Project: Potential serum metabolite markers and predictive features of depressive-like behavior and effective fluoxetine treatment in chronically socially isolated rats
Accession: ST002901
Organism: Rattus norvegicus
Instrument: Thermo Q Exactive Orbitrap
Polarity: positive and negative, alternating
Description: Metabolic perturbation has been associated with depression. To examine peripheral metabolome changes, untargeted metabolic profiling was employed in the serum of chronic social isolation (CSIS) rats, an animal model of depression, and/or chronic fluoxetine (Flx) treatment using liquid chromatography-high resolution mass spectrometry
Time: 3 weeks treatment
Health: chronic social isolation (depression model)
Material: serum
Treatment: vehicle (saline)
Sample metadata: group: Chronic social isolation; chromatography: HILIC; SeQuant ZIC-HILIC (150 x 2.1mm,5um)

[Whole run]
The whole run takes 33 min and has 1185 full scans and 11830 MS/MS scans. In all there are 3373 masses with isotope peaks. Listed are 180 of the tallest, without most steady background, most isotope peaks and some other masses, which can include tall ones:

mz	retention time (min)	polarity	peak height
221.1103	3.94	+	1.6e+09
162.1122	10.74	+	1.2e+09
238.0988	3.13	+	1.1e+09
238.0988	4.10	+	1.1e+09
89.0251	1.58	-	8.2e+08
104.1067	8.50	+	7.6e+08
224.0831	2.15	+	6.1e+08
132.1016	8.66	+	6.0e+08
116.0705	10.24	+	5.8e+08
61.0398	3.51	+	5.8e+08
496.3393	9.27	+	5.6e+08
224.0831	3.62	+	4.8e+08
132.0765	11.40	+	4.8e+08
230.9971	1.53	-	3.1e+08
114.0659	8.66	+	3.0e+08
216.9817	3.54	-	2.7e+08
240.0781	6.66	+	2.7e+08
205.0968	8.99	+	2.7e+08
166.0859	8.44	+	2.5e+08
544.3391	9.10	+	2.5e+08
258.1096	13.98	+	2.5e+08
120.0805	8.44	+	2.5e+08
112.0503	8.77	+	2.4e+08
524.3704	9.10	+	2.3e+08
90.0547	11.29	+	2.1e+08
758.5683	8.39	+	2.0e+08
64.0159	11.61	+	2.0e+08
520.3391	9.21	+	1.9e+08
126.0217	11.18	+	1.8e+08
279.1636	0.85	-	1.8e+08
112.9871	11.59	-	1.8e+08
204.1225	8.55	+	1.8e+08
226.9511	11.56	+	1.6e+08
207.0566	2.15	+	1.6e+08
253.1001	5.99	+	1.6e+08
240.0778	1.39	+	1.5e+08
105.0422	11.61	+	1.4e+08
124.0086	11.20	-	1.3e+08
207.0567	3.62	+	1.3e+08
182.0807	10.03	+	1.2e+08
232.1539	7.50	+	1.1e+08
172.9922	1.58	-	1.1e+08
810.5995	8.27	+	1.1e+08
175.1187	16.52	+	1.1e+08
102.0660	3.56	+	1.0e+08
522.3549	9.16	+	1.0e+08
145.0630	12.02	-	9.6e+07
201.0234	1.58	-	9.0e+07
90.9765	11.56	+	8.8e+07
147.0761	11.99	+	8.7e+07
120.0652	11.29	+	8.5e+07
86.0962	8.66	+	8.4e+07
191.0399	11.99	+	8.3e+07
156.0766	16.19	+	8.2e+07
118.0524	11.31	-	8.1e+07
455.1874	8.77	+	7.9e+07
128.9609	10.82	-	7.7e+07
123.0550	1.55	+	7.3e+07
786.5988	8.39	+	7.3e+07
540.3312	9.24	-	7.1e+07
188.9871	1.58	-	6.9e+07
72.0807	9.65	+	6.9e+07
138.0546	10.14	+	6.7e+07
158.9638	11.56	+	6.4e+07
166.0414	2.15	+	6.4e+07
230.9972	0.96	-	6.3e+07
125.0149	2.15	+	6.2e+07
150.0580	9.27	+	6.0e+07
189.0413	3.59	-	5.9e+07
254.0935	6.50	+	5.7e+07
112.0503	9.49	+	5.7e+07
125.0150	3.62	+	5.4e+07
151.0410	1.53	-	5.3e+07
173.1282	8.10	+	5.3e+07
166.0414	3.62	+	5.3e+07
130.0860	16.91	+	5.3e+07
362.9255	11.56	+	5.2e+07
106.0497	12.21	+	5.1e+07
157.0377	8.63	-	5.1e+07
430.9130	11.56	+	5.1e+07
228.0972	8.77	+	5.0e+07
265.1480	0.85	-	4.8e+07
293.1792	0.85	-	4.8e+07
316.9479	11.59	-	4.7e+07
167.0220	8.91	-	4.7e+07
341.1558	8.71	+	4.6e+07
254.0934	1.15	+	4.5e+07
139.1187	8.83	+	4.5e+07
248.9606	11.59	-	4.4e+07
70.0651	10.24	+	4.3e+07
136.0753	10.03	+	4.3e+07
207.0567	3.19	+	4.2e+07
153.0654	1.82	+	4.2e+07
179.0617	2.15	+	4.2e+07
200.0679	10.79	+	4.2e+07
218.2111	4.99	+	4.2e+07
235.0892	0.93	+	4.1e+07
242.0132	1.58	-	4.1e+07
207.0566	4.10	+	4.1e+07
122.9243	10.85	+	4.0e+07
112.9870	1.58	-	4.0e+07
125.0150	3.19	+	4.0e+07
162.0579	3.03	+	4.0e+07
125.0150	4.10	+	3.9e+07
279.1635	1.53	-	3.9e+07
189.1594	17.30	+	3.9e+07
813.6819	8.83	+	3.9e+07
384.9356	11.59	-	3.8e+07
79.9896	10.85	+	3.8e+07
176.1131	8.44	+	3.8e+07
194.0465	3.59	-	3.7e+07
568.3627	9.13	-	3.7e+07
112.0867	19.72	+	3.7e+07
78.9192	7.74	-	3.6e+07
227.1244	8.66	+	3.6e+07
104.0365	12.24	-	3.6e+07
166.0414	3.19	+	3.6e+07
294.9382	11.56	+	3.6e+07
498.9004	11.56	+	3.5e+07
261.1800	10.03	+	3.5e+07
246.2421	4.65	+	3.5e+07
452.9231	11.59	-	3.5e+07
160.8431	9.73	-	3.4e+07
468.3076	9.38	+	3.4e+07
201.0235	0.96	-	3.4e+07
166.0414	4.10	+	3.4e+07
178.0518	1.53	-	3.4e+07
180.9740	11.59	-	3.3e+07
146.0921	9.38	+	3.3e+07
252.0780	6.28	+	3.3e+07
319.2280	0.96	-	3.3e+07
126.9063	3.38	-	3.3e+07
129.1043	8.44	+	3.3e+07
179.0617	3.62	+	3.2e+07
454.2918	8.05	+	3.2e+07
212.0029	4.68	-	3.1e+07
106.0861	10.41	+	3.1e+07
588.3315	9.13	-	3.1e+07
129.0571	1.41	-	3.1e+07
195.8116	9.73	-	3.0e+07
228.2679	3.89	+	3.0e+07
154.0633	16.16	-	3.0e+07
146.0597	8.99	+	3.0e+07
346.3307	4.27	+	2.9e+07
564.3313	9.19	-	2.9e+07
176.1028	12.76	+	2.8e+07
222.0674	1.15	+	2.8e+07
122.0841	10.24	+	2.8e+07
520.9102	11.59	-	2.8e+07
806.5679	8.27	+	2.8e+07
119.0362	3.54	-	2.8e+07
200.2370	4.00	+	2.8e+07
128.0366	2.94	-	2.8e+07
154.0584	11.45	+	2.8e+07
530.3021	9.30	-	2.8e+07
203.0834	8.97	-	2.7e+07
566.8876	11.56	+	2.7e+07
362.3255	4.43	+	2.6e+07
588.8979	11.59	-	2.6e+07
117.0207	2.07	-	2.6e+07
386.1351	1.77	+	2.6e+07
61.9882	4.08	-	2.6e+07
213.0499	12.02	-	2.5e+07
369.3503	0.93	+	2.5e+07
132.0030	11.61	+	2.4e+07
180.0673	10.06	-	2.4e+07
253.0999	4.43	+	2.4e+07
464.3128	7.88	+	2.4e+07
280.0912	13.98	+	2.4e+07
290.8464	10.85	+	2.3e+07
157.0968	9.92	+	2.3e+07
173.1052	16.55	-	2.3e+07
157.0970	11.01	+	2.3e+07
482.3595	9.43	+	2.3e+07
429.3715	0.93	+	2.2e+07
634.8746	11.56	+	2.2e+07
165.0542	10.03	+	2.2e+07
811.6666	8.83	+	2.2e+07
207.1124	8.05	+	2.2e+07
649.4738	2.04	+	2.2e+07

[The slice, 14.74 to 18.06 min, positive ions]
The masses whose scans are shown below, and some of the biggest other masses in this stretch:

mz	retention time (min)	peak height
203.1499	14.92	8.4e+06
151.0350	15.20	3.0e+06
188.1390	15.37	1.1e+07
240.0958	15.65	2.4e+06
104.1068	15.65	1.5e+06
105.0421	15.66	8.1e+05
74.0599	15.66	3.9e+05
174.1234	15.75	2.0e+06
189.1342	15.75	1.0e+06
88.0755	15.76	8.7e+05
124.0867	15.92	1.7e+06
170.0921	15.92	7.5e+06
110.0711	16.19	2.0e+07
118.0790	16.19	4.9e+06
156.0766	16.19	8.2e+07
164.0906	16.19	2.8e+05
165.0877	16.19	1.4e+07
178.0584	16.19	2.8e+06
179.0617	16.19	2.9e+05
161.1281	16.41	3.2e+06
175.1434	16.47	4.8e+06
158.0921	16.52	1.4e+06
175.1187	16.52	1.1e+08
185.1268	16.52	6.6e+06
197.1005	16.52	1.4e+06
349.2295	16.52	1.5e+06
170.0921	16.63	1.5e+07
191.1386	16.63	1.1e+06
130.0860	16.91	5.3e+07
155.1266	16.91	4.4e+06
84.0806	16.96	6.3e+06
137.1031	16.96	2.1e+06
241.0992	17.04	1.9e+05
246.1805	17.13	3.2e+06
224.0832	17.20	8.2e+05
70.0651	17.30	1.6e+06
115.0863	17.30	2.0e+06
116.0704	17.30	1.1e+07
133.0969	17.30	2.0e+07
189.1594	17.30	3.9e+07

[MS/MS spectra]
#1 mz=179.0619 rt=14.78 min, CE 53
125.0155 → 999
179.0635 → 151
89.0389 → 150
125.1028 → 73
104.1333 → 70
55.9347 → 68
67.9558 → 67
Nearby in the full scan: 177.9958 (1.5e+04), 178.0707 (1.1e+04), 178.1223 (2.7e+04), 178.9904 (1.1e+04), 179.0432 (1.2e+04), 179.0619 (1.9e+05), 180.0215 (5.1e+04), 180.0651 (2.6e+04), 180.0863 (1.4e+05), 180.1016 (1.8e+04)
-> Ion formula probably C11H12Cl+. Confidence 0.69.
Ranked candidates for C11H13ClO [M+H-H2O]+: 1-(4-chlorophenyl)cyclopentan-1-ol, OC1(c2ccc(Cl)cc2)CCCC1 13%; 1-(2-chlorophenyl)cyclopentan-1-ol, OC1(c2ccccc2Cl)CCCC1 6%; other 81%
Annotated peaks: 89.0389 = C7H5+ (C4H7Cl lost); 125.0155 = C7H6Cl+ (C4H6 lost); 179.0635 = C11H12Cl+ precursor

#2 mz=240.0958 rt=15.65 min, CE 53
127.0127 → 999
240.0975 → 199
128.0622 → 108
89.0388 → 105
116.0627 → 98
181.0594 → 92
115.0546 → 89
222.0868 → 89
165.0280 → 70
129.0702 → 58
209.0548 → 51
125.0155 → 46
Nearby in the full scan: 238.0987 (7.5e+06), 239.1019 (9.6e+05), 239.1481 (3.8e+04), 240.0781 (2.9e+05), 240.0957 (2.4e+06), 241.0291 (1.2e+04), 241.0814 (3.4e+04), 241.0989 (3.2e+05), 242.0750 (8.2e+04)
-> Ion formula C13H17ClNO+; adduct and structure open. The selected precursor is its M+2 isotope peak.

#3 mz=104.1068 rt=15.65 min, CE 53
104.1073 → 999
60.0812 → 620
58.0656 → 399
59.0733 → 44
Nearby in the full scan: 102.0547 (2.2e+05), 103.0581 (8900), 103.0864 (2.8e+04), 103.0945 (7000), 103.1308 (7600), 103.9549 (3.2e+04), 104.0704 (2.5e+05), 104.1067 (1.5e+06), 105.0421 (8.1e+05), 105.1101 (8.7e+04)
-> [M]+ of C5H14NO; best candidate, uncertain: Choline, C[N+](C)(C)CCO. Confidence 0.67. Class: Organonitrogen compounds.
Ranked candidates for C5H14NO [M]+: Choline, C[N+](C)(C)CCO 67%; other 33%
Annotated peaks: 58.0656 = C3H8N+ (C2H6O lost); 60.0812 = C3H10N+ (C2H4O lost); 104.1073 = C5H14NO+ precursor

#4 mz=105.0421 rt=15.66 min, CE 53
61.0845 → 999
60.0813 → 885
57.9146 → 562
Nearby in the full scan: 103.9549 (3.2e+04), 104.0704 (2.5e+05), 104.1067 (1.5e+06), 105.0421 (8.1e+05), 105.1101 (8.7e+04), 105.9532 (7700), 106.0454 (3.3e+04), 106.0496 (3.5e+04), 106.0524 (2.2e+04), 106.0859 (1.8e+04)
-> Ion formula C4H6N2Na+; adduct and structure open. Another ion of the same compound would help confirm this.

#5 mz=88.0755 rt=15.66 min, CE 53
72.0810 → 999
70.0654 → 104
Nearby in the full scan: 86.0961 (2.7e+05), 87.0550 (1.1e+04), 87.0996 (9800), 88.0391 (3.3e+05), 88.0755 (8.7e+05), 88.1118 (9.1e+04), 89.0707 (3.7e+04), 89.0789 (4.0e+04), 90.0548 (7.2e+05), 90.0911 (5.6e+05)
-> Likely formula C4H9NO ([M+H]+, ion C4H10NO+).

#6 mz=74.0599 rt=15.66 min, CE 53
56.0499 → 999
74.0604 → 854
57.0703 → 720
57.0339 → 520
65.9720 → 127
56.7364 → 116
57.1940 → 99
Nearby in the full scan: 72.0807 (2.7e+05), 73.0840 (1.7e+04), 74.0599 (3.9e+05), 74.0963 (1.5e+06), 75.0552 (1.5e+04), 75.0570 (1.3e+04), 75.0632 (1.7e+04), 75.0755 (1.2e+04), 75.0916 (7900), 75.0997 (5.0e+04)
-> Likely formula C3H7NO ([M+H]+, ion C3H8NO+). Confidence 0.89. The spectrum may be mixed.
Ranked candidates for C3H7NO [M+H]+: Aminoacetone, CC(=O)CN 51%; other 49%
Annotated peaks: 56.0499 = C3H6N+ (H2O lost); 57.0339 = C3H5O+ (NH3 lost); 74.0604 = C3H8NO+ precursor

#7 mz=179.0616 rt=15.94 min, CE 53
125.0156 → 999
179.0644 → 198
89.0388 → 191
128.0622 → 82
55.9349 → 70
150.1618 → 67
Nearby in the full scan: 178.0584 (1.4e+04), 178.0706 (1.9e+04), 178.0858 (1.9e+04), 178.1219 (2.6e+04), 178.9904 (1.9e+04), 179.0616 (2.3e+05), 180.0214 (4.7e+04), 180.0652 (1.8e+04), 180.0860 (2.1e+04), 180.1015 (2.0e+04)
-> Ion formula probably C11H12Cl+. Confidence 0.69.
Ranked candidates for C11H13ClO [M+H-H2O]+: 1-(4-chlorophenyl)cyclopentan-1-ol, OC1(c2ccc(Cl)cc2)CCCC1 13%; 1-(2-chlorophenyl)cyclopentan-1-ol, OC1(c2ccccc2Cl)CCCC1 6%; other 81%
Annotated peaks: 89.0388 = C7H5+ (C4H7Cl lost); 125.0156 = C7H6Cl+ (C4H6 lost); 179.0644 = C11H12Cl+ precursor

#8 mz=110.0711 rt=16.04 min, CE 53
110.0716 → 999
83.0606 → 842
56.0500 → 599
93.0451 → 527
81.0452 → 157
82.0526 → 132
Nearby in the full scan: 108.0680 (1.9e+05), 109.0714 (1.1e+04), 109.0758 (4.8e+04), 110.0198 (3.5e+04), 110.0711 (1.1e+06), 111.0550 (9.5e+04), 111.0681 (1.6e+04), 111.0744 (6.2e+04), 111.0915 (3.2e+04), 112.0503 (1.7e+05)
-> Ion formula C5H8N3+; adduct and structure open. Possibly formed in the source. Confidence 1.00.
Annotated peaks: 56.0500 = C3H6N+ (C2H2N2 lost); 81.0452 = C4H5N2+ (CH3N lost); 83.0606 = C4H7N2+ (HCN lost); 93.0451 = C5H5N2+ (NH3 lost); 110.0716 = C5H8N3+ precursor

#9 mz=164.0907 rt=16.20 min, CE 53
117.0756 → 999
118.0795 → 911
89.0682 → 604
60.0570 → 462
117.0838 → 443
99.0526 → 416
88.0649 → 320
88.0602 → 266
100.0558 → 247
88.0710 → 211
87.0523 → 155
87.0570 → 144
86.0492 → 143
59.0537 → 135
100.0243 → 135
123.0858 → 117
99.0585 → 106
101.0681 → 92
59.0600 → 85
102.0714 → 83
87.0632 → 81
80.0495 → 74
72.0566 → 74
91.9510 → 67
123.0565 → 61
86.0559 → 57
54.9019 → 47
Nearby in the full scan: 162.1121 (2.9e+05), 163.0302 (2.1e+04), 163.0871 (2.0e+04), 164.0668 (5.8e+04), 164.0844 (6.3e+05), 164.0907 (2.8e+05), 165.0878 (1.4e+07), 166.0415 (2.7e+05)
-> No formula scored well. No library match. The spectrum may be mixed.

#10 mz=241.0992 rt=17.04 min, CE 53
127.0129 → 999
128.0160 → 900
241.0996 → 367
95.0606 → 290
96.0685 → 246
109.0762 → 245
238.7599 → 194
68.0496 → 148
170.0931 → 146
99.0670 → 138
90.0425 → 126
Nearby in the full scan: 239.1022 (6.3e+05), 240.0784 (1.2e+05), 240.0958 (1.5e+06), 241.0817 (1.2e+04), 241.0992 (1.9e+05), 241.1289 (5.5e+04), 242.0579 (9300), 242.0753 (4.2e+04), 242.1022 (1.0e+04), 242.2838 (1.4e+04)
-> No formula scored well. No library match.

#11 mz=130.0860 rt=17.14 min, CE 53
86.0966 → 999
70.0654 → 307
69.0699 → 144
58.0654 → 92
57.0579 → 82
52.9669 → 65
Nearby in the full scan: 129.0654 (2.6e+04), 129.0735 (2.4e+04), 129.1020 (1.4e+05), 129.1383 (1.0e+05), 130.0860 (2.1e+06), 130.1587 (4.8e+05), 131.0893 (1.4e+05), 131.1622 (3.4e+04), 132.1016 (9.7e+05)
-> Ion formula C6H12NO2+; adduct and structure open. Possibly formed in the source. Confidence 0.99.
Annotated peaks: 58.0654 = C3H8N+ (C3H4O2 lost); 69.0699 = C5H9+ (CH3NO2 lost); 70.0654 = C4H8N+ (C2H4O2 lost); 86.0966 = C5H12N+ (CO2 lost)

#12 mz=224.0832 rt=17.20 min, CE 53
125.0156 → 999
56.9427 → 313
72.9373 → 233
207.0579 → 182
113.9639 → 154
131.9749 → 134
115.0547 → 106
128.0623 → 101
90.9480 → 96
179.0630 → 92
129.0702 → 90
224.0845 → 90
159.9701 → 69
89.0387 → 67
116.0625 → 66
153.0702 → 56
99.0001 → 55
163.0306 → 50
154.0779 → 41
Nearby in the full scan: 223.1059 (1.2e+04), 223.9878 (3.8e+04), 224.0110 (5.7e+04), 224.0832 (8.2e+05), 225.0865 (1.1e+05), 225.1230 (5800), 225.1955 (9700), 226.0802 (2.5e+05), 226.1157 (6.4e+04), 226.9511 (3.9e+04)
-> Ion formula C12H15ClNO+; adduct and structure open. Confidence 1.00.
Annotated peaks: 89.0387 = C7H5+; 99.0001 = C5H4Cl+; 115.0547 = C9H7+; 125.0156 = C7H6Cl+ (C5H9NO lost); 128.0623 = C10H8+•; 129.0702 = C10H9+ (C2H6ClNO lost); 163.0306 = C10H8Cl+ (C2H7NO lost); 179.0630 = C11H12Cl+ (CH3NO lost); 207.0579 = C12H12ClO+ (NH3 lost); 224.0845 = C12H15ClNO+ precursor

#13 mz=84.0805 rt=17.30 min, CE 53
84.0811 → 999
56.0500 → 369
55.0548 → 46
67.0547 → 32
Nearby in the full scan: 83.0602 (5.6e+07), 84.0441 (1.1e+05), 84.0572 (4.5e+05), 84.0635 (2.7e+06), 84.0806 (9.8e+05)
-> Ion formula C5H10N+; adduct and structure open. Confidence 1.00.
Ranked candidates: Prolinol, OCC1CCCN1 as [M+H-H2O]+ 14%; piperidin-3-ol, OC1CCCNC1 as [M+H-H2O]+ 10%; Tetrahydropyridine, C1=CNCCC1 as [M+H]+ 5%; other 71%
Annotated peaks: 55.0548 = C4H7+ (CH3N lost); 56.0500 = C3H6N+ (C2H4 lost); 67.0547 = C5H7+ (NH3 lost); 84.0811 = C5H10N+ precursor

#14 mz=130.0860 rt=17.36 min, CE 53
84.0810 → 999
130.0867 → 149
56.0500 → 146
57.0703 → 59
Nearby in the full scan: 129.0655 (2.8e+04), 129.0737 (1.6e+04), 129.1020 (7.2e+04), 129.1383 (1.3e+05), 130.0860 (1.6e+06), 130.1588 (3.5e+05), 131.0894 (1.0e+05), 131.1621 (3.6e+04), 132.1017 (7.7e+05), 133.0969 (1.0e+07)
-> Likely formula C6H11NO2 ([M+H]+, ion C6H12NO2+). Confidence 0.97. Class: Carboxylic acids and derivatives.
Ranked candidates for C6H11NO2 [M+H]+: Pipecolic acid, O=C(O)C1CCCCN1 17%; 2-iminohexanoic acid, CCCCC(=N)C(=O)O 4%; other 79%
Annotated peaks: 56.0500 = C3H6N+ (C3H6O2 lost); 57.0703 = C4H9+ (C2H3NO2 lost); 84.0810 = C5H10N+ (CH2O2 lost); 130.0867 = C6H12NO2+ precursor

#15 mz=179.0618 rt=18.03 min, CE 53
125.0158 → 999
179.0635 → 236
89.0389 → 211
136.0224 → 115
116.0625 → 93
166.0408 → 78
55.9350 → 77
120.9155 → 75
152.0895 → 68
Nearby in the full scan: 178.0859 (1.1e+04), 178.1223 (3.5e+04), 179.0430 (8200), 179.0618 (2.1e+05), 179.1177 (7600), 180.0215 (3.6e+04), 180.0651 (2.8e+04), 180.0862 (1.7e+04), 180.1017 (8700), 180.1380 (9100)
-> Ion formula probably C11H12Cl+. Confidence 0.69.
Ranked candidates for C11H13ClO [M+H-H2O]+: 1-(4-chlorophenyl)cyclopentan-1-ol, OC1(c2ccc(Cl)cc2)CCCC1 13%; 1-(2-chlorophenyl)cyclopentan-1-ol, OC1(c2ccccc2Cl)CCCC1 6%; other 81%
Annotated peaks: 89.0389 = C7H5+ (C4H7Cl lost); 125.0158 = C7H6Cl+ (C4H6 lost); 179.0635 = C11H12Cl+ precursor

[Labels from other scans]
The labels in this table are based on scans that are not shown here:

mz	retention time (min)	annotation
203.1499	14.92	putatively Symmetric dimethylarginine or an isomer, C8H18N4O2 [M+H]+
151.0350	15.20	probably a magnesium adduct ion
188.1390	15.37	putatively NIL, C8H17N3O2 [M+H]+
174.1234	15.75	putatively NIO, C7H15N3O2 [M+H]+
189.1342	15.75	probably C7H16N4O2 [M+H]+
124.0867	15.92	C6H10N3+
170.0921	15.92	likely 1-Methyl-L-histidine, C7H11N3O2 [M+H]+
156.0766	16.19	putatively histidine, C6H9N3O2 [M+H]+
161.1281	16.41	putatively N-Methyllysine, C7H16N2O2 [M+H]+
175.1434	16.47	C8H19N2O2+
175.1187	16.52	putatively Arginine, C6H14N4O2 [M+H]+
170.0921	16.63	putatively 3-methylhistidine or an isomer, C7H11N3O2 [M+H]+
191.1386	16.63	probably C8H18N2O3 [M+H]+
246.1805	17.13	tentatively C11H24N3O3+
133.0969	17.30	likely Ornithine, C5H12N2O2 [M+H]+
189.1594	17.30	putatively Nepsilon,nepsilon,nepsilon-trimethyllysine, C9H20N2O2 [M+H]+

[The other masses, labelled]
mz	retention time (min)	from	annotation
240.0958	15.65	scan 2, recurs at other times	perhaps an isotope peak of C13H17ClNO+ (perhaps background, or a peak's tail)
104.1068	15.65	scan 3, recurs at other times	tentatively Choline, C5H14NO [M]+ (perhaps background, or a peak's tail)
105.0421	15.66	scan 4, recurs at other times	probably C4H6N2Na+ (perhaps background, or a peak's tail)
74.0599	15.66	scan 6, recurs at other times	probably C3H7NO [M+H]+ (the spectrum may be mixed) (perhaps background, or a peak's tail)
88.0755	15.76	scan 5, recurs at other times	probably C4H9NO [M+H]+ (perhaps background, or a peak's tail)
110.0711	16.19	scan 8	C5H8N3+
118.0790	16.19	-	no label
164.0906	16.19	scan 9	no label
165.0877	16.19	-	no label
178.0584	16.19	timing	probably [M+Na]+ of the molecule that gives 156.0766 (putatively histidine)
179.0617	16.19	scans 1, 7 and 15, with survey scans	probably an isotope peak of 178.0584, and not the ion that its scan alone suggests
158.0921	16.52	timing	probably [M+H-NH3]+ of the molecule that gives 175.1187 (putatively Arginine)
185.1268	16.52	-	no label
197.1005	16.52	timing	probably [M+Na]+ of the molecule that gives 175.1187 (putatively Arginine)
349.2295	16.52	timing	probably [2M+H]+ of the molecule that gives 175.1187 (putatively Arginine)
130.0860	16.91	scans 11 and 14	probably C6H11NO2 [M+H]+
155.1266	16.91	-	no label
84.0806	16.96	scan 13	C5H10N+
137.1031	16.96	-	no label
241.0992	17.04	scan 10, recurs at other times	no label (perhaps background, or a peak's tail)
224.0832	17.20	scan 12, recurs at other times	C12H15ClNO+ (perhaps background, or a peak's tail)
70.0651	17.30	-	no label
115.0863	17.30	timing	probably [M+H-H2O]+ of the molecule that gives 133.0969 (likely Ornithine)
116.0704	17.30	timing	probably [M+H-NH3]+ of the molecule that gives 133.0969 (likely Ornithine)

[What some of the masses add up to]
- At 16.19 min, 2 masses probably come from one molecule, putatively histidine (C6H9N3O2): 156.0766 [M+H]+ and 178.0584 [M+Na]+.
- At 16.52 min, 4 masses probably come from one molecule, putatively Arginine (C6H14N4O2): 175.1187 [M+H]+, 197.1005 [M+Na]+, 349.2295 [2M+H]+ and 158.0921 [M+H-NH3]+.
- At 17.30 min, 3 masses probably come from one molecule, likely Ornithine (C5H12N2O2): 133.0969 [M+H]+, 115.0863 [M+H-H2O]+ and 116.0704 [M+H-NH3]+.